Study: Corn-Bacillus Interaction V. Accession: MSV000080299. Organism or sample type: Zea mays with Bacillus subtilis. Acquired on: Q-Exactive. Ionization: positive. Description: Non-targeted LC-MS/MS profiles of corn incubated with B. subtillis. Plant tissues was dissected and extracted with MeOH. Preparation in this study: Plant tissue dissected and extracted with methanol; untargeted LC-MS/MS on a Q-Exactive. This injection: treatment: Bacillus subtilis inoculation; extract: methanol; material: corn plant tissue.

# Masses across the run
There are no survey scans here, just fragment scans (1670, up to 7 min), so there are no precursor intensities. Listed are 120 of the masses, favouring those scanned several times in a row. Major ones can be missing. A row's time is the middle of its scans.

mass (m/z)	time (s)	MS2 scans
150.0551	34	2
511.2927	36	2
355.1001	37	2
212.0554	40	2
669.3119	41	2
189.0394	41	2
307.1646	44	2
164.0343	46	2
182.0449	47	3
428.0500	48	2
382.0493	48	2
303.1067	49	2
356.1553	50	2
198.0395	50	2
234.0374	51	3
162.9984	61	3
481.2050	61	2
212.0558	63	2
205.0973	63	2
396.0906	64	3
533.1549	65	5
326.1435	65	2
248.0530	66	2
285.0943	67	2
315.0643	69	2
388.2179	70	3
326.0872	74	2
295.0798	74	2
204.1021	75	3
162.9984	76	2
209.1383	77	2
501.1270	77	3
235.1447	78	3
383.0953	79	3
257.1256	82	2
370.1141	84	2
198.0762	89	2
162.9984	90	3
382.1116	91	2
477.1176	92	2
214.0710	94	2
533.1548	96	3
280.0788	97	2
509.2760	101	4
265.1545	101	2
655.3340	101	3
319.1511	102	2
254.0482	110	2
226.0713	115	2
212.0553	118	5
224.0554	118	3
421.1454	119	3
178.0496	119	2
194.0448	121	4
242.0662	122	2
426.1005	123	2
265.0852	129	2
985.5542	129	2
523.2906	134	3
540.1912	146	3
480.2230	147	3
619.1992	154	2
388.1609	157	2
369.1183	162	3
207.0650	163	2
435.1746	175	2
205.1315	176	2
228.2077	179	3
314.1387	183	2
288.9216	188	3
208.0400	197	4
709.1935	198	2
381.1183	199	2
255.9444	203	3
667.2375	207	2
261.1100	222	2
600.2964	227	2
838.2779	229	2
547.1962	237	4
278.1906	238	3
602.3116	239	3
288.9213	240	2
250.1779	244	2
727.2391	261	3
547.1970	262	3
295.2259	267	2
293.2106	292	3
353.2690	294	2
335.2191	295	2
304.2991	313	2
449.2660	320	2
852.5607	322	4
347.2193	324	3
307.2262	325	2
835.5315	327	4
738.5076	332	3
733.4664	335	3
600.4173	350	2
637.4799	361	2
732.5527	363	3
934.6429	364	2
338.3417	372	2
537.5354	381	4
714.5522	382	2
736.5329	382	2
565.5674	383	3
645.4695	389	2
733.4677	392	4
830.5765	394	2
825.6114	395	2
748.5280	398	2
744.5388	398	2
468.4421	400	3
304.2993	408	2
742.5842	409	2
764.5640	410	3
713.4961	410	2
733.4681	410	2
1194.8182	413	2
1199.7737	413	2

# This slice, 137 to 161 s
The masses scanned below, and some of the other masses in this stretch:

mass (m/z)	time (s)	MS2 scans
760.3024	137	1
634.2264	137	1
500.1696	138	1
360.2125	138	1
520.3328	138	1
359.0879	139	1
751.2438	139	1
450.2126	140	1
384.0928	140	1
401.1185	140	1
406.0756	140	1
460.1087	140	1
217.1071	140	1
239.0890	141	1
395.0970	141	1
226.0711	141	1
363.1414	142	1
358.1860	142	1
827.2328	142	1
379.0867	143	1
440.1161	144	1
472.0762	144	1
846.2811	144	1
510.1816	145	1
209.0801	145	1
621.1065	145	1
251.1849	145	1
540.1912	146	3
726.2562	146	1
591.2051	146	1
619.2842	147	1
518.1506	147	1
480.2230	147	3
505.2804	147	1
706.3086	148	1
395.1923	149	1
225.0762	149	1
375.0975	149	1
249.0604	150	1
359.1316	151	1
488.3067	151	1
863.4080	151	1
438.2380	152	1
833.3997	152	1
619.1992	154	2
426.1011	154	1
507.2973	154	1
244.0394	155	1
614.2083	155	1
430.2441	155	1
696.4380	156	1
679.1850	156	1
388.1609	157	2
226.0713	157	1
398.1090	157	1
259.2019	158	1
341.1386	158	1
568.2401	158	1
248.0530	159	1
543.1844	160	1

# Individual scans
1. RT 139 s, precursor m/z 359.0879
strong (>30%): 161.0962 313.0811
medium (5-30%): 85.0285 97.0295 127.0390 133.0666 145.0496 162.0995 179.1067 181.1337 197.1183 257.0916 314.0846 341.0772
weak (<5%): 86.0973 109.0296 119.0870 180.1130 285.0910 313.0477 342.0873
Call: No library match. No formula scored well. Neutral losses: H2O to 341.0772. By mass alone: 145.0496 C6H9O4+, 127.0390 C6H7O3+, 85.0285 C4H5O2+.

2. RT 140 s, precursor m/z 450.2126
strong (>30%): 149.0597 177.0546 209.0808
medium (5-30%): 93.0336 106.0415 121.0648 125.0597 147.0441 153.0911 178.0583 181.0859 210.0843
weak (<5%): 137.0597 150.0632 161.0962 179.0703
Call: Ion C23H32NO8+, likely [M+NH4]+ of C23H28O8; structure open. Confidence 0.96.
Peak assignments:
  93.0336 C6H5O+
  121.0648 C8H9O+
  125.0597 C7H9O2+
  147.0441 C9H7O2+
  149.0597 C9H9O2+
  153.0911 C9H13O2+
  177.0546 C10H9O3+
  181.0859 C10H13O3+
  209.0808 C11H13O4+

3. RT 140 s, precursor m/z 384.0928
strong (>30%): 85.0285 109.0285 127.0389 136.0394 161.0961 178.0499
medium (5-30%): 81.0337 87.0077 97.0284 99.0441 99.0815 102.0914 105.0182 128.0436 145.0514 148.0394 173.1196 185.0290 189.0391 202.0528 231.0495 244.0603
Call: Ion formula C16H18NO10+; adduct and structure open. Confidence 0.94.
Peak assignments:
  81.0337 C5H5O+
  85.0285 C4H5O2+
  87.0077 C3H3O3+
  97.0284 C5H5O2+
  99.0441 C5H7O2+
  102.0914 C5H12NO+
  105.0182 C3H5O4+
  109.0285 C6H5O2+
  127.0389 C6H7O3+
  136.0394 C7H6NO2+
  148.0394 C8H6NO2+
  161.0961 C11H13O+
  173.1196 C12H15N+•
  178.0499 C9H8NO3+
  185.0290 C4H9O8+
  189.0391 C7H9O6+
  231.0495 C9H11O7+
  244.0603 C13H10NO4+

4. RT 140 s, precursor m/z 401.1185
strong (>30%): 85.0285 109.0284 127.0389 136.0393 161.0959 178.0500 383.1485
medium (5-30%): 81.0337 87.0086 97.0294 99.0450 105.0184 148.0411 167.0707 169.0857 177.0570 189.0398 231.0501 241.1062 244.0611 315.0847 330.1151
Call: Ion C16H21N2O10+, likely [M+NH4]+ of C16H17NO10; structure open. Confidence 0.92.
Peak assignments:
  81.0337 C5H5O+
  85.0285 C4H5O2+
  87.0086 C3H3O3+
  97.0294 C5H5O2+
  99.0450 C5H7O2+
  105.0184 C3H5O4+
  109.0284 C6H5O2+
  127.0389 C6H7O3+
  136.0393 C7H6NO2+
  161.0959 C11H13O+
  167.0707 C9H11O3+
  169.0857 C9H13O3+
  177.0570 C13H7N+•
  178.0500 C9H8NO3+
  189.0398 C7H9O6+
  231.0501 C9H11O7+
  241.1062 C12H17O5+
  244.0611 C13H10NO4+

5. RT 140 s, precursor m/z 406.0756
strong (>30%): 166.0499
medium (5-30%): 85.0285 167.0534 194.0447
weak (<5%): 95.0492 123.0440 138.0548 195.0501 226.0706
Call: Ion C16H17NNaO10+, likely [M+Na]+ of C16H17NO10; structure open. This ion alone may not settle the call. Confidence 0.86.
Peak assignments:
  85.0285 C4H5O2+
  123.0440 C7H7O2+
  166.0499 C8H8NO3+
  194.0447 C9H8NO4+

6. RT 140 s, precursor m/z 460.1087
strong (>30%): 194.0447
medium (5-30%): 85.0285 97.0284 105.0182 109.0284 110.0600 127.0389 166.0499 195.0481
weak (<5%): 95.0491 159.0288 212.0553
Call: Ion formula C18H22NO13+; adduct and structure open. Confidence 1.00.
Peak assignments:
  85.0285 C4H5O2+
  97.0284 C5H5O2+
  105.0182 C3H5O4+
  109.0284 C6H5O2+
  110.0600 C6H8NO+
  127.0389 C6H7O3+
  166.0499 C8H8NO3+
  194.0447 C9H8NO4+

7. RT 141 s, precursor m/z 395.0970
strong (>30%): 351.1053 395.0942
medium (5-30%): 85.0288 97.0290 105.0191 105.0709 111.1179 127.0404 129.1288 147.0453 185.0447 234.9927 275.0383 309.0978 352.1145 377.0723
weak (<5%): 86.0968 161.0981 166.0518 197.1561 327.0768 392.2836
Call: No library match. No formula scored well. By mass alone: 97.0290 C5H5O2+, 86.0968 C5H12N+, 85.0288 C4H5O2+.

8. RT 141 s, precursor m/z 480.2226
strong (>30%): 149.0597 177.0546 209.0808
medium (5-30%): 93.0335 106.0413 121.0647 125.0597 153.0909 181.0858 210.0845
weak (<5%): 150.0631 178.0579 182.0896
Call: Ion C24H34NO9+, likely [M+NH4]+ of C24H30O9; structure open. Confidence 0.96.
Peak assignments:
  93.0335 C6H5O+
  121.0647 C8H9O+
  125.0597 C7H9O2+
  149.0597 C9H9O2+
  153.0909 C9H13O2+
  177.0546 C10H9O3+
  181.0858 C10H13O3+
  209.0808 C11H13O4+

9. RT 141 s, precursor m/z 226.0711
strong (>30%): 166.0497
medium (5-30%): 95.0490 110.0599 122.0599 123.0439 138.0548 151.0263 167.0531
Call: Ion formula C10H12NO5+; adduct and structure open. Confidence 1.00.
Peak assignments:
  95.0490 C6H7O+
  110.0599 C6H8NO+
  122.0599 C7H8NO+
  123.0439 C7H7O2+
  138.0548 C7H8NO2+
  166.0497 C8H8NO3+

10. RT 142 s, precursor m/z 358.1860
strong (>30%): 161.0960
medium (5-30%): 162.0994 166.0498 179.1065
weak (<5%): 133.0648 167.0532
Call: Ion C17H28NO7+, likely [M+NH4]+ of C17H24O7; structure open. Confidence 0.94.
Peak assignments:
  161.0960 C11H13O+
  166.0498 C8H8NO3+
  179.1065 C11H15O2+

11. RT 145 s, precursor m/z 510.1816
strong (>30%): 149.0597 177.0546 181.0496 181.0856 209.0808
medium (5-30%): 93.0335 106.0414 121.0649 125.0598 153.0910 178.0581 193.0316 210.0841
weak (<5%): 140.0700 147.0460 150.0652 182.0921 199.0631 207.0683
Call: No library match. No formula scored well. By mass alone: 125.0598 C7H9O2+, 121.0649 C8H9O+, 93.0335 C6H5O+.

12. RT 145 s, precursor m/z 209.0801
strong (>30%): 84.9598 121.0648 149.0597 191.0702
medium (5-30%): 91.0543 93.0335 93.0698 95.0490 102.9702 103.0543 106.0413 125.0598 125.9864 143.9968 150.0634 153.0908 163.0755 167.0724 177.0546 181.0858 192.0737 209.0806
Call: Ion formula C11H13O4+; adduct and structure open. Confidence 1.00.
Peak assignments:
  91.0543 C7H7+
  93.0335 C6H5O+
  93.0698 C7H9+
  95.0490 C6H7O+
  103.0543 C8H7+
  106.0413 C7H6O+•
  121.0648 C8H9O+
  125.0598 C7H9O2+
  149.0597 C9H9O2+
  153.0908 C9H13O2+
  163.0755 C10H11O2+
  177.0546 C10H9O3+
  181.0858 C10H13O3+
  191.0702 C11H11O3+
  209.0806 precursor

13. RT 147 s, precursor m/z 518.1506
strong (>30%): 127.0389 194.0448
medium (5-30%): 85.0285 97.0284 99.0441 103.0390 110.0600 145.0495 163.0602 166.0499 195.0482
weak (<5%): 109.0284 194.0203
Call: Ion formula C21H28NO14+; adduct and structure open. Confidence 1.00. Likely class: Saccharolipids.
Peak assignments:
  85.0285 C4H5O2+
  97.0284 C5H5O2+
  99.0441 C5H7O2+
  103.0390 C4H7O3+
  109.0284 C6H5O2+
  110.0600 C6H8NO+
  127.0389 C6H7O3+
  145.0495 C6H9O4+
  163.0602 C6H11O5+
  166.0499 C8H8NO3+
  194.0448 C9H8NO4+

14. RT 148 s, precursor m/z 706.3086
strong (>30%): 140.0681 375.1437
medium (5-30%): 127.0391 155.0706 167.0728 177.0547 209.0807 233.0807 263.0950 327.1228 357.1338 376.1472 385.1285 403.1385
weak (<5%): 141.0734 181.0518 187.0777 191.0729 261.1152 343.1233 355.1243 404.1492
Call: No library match. No formula scored well. By mass alone: 155.0706 C8H11O3+, 127.0391 C6H7O3+.

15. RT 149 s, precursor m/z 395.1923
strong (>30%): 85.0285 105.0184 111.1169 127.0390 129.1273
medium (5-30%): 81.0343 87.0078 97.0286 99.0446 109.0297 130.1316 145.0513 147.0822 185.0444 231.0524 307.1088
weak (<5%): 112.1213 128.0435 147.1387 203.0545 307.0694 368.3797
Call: Ion C17H31O10+, likely [M+H]+ of C17H30O10; structure open. Confidence 0.96. Likely class: Fatty Acyls.
Peak assignments:
  81.0343 C5H5O+
  85.0285 C4H5O2+
  87.0078 C3H3O3+
  97.0286 C5H5O2+
  99.0446 C5H7O2+
  105.0184 C3H5O4+
  111.1169 C8H15+
  127.0390 C6H7O3+
  129.1273 C8H17O+
  185.0444 C8H9O5+
  203.0545 C8H11O6+

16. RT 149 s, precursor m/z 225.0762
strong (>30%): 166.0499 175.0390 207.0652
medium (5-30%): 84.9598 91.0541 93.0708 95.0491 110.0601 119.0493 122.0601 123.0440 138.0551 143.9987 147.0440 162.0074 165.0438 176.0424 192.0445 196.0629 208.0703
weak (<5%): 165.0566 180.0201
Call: Ion formula C11H13O5+; adduct and structure open. Confidence 1.00.
Peak assignments:
  91.0541 C7H7+
  93.0708 C7H9+
  95.0491 C6H7O+
  119.0493 C8H7O+
  123.0440 C7H7O2+
  147.0440 C9H7O2+
  175.0390 C10H7O3+
  207.0652 C11H11O4+

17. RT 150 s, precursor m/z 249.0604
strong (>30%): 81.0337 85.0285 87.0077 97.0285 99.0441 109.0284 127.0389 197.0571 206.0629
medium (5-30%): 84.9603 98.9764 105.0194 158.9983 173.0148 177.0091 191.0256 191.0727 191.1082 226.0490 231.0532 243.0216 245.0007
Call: Best ion formula, uncertain: C9H13O8+. Confidence 0.63.
Candidates for C9H14O9 [M+H-H2O]+, with the chance of each:
  O=C(O)CC(=O)OCC1OC(O)C(O)C(O)C1O: 13%
  not listed: 87%
Peak assignments:
  81.0337 C5H5O+
  85.0285 C4H5O2+
  87.0077 C3H3O3+
  97.0285 C5H5O2+
  99.0441 C5H7O2+
  109.0284 C6H5O2+
  127.0389 C6H7O3+

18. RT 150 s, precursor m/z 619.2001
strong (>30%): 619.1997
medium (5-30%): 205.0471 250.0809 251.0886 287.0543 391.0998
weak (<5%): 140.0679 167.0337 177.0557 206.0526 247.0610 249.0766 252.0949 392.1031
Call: Ion C28H36NaO14+, likely [M+Na]+ of C28H36O14; structure open. A better scan would help confirm this. Confidence 0.77.
Peak assignments:
  167.0337 C8H7O4+
  205.0471 C9H10NaO4+
  247.0610 C13H11O5+
  249.0766 C13H13O5+
  250.0809 C11H15NaO5+•
  251.0886 C11H16NaO5+
  287.0543 C15H11O6+
  391.0998 C17H20NaO9+
  619.1997 precursor

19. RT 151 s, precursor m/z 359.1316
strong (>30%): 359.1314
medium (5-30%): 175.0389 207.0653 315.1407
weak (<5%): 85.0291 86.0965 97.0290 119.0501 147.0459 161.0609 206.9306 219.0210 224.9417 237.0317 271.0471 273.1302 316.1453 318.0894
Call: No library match. No formula scored well. Neutral losses: CO2 to 315.1407, C3H2O3 to 273.1302. By mass alone: 86.0965 C5H12N+. Possible markers: 86.0965 (leucine or isoleucine immonium).

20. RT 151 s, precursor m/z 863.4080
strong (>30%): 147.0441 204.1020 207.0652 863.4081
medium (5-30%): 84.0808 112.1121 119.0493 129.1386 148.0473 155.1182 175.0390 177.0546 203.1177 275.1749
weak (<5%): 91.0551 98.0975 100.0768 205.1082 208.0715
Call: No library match. No formula scored well. By mass alone: 155.1182 C8H15N2O+, 129.1386 C7H17N2+, 112.1121 C7H14N+, 84.0808 C5H10N+.

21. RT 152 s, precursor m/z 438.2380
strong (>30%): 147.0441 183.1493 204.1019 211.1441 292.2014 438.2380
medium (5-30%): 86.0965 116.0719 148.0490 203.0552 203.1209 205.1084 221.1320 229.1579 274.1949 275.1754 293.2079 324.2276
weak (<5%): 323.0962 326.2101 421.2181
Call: Likely Dicoumaroyl Spermidine, O=C(C=Cc1ccc(O)cc1)NCCCCNCCCNC(=O)C=Cc1ccc(O)cc1 or a close isomer (C25H31N3O4, [M+H]+). Confidence 0.80.
Candidates for C25H31N3O4 [M+H]+, with the chance of each:
  Dicoumaroyl Spermidine, O=C(C=Cc1ccc(O)cc1)NCCCCNCCCNC(=O)C=Cc1ccc(O)cc1: 41%
  O=C1CC(c2ccc(O)cc2)NCCCN(C(=O)C=Cc2ccc(O)cc2)CCCCN1: 21%
  not listed: 38%
Peak assignments:
  86.0965 C5H12N+
  147.0441 C9H7O2+
  183.1493 C10H19N2O+
  204.1019 C12H14NO2+
  211.1441 C11H19N2O2+
  221.1320 C17H17+
  229.1579 C16H21O+
  275.1754 C16H23N2O2+
  292.2014 C16H26N3O2+
  438.2380 precursor

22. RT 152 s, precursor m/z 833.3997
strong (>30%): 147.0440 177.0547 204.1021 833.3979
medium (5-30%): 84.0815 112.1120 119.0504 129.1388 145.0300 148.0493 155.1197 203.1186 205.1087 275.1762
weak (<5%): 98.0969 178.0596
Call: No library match. No formula scored well. By mass alone: 129.1388 C7H17N2+, 112.1120 C7H14N+.

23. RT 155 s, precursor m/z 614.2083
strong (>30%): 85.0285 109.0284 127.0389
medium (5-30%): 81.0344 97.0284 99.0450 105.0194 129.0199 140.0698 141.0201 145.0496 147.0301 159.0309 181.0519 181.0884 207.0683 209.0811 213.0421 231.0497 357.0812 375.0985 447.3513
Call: Best ion formula, uncertain: C27H36NO15+. A better scan would help confirm this. Confidence 0.64.
Peak assignments:
  81.0344 C5H5O+
  85.0285 C4H5O2+
  97.0284 C5H5O2+
  99.0450 C5H7O2+
  109.0284 C6H5O2+
  127.0389 C6H7O3+
  145.0496 C6H9O4+
  159.0309 C9H5NO2+•
  209.0811 C11H13O4+
  213.0421 C12H7NO3+•
  231.0497 C9H11O7+
  357.0812 C15H17O10+

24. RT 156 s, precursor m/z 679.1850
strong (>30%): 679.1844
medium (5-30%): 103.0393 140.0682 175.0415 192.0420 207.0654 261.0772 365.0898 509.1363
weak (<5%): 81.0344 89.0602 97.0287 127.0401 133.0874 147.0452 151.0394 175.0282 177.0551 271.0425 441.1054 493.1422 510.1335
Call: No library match. No formula scored well. By mass alone: 103.0393 C4H7O3+, 97.0287 C5H5O2+, 89.0602 C4H9O2+.

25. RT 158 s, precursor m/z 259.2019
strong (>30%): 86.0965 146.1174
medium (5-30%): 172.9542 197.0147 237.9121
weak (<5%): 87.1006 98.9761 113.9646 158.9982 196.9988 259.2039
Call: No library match. Ranked ion formulas (unconfirmed): C13H27N2O3+, score 0.14. By mass alone: 146.1174 C7H16NO2+, 86.0965 C5H12N+. Possible markers: 86.0965 (leucine or isoleucine immonium).

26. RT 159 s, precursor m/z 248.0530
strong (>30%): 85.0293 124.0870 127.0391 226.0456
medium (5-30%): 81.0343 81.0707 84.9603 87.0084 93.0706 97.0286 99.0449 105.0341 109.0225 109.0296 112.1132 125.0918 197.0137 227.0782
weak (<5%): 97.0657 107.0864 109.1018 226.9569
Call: Ion formula C10H11NNaO5+; adduct and structure open. This ion alone may not settle the call.

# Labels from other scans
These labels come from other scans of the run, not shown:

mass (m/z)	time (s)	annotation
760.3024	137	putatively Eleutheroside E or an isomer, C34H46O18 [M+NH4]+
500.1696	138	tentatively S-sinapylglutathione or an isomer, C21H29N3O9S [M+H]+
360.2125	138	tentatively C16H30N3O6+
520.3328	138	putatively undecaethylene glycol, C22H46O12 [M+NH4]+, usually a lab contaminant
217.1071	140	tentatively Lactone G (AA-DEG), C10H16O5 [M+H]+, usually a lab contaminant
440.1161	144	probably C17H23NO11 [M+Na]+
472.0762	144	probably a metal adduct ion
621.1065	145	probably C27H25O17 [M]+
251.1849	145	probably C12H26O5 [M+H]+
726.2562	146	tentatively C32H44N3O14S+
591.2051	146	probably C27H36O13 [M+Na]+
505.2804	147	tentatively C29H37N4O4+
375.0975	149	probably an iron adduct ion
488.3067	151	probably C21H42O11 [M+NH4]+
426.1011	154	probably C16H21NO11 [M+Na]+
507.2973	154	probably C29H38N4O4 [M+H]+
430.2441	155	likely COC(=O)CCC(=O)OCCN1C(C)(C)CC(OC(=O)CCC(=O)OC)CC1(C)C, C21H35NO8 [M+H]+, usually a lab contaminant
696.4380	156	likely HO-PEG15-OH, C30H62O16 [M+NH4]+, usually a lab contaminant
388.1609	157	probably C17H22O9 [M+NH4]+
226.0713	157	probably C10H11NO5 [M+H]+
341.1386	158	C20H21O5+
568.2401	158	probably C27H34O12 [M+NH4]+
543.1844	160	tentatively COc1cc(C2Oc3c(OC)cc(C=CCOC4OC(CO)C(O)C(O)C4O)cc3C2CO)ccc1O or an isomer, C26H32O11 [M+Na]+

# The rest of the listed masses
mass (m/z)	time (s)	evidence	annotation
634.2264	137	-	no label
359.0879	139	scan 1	no label
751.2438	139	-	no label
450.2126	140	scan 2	probably C23H28O8 [M+NH4]+
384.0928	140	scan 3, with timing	probably [M+H]+ of the molecule that gives 401.1185 (C16H17NO10)
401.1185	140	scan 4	probably C16H17NO10 [M+NH4]+
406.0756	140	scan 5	probably C16H17NO10 [M+Na]+
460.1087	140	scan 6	C18H22NO13+
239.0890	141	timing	probably [M+Na]+ of the molecule that gives 217.1071 (tentatively Lactone G (AA-DEG)), usually a lab contaminant
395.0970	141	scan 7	no label
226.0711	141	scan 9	C10H12NO5+
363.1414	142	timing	probably [M+Na]+ of the molecule that gives 358.1860 (C17H24O7)
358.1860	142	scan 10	probably C17H24O7 [M+NH4]+
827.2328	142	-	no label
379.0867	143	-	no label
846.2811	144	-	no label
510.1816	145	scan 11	no label
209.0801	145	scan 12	C11H13O4+
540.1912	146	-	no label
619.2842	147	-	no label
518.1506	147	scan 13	C21H28NO14+
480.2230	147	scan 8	probably C24H30O9 [M+NH4]+
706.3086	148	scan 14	no label
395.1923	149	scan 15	probably C17H30O10 [M+H]+
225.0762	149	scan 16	C11H13O5+
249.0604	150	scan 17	tentatively C9H13O8+
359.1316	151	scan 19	no label
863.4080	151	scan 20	no label
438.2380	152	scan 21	likely Dicoumaroyl Spermidine or an isomer, C25H31N3O4 [M+H]+
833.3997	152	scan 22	no label
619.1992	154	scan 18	probably C28H36O14 [M+Na]+
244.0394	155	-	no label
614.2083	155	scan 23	tentatively C27H36NO15+
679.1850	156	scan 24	no label
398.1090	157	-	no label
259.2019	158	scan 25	no label
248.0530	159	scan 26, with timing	probably [M+Na]+ of the molecule that gives 226.0713 (C10H11NO5)

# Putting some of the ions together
- At 140 s, 2 masses probably come from one molecule, C16H17NO10: 401.1185 [M+NH4]+ and 384.0928 [M+H]+.
- At 140 s, 2 masses probably come from one molecule, tentatively Lactone G (AA-DEG) (C10H16O5), usually a lab contaminant: 217.1071 [M+H]+ and 239.0890 [M+Na]+.
- At 142 s, 2 masses probably come from one molecule, C17H24O7: 358.1860 [M+NH4]+ and 363.1414 [M+Na]+.
- At 157 s, 2 masses probably come from one molecule, C10H11NO5: 226.0713 [M+H]+ and 248.0530 [M+Na]+.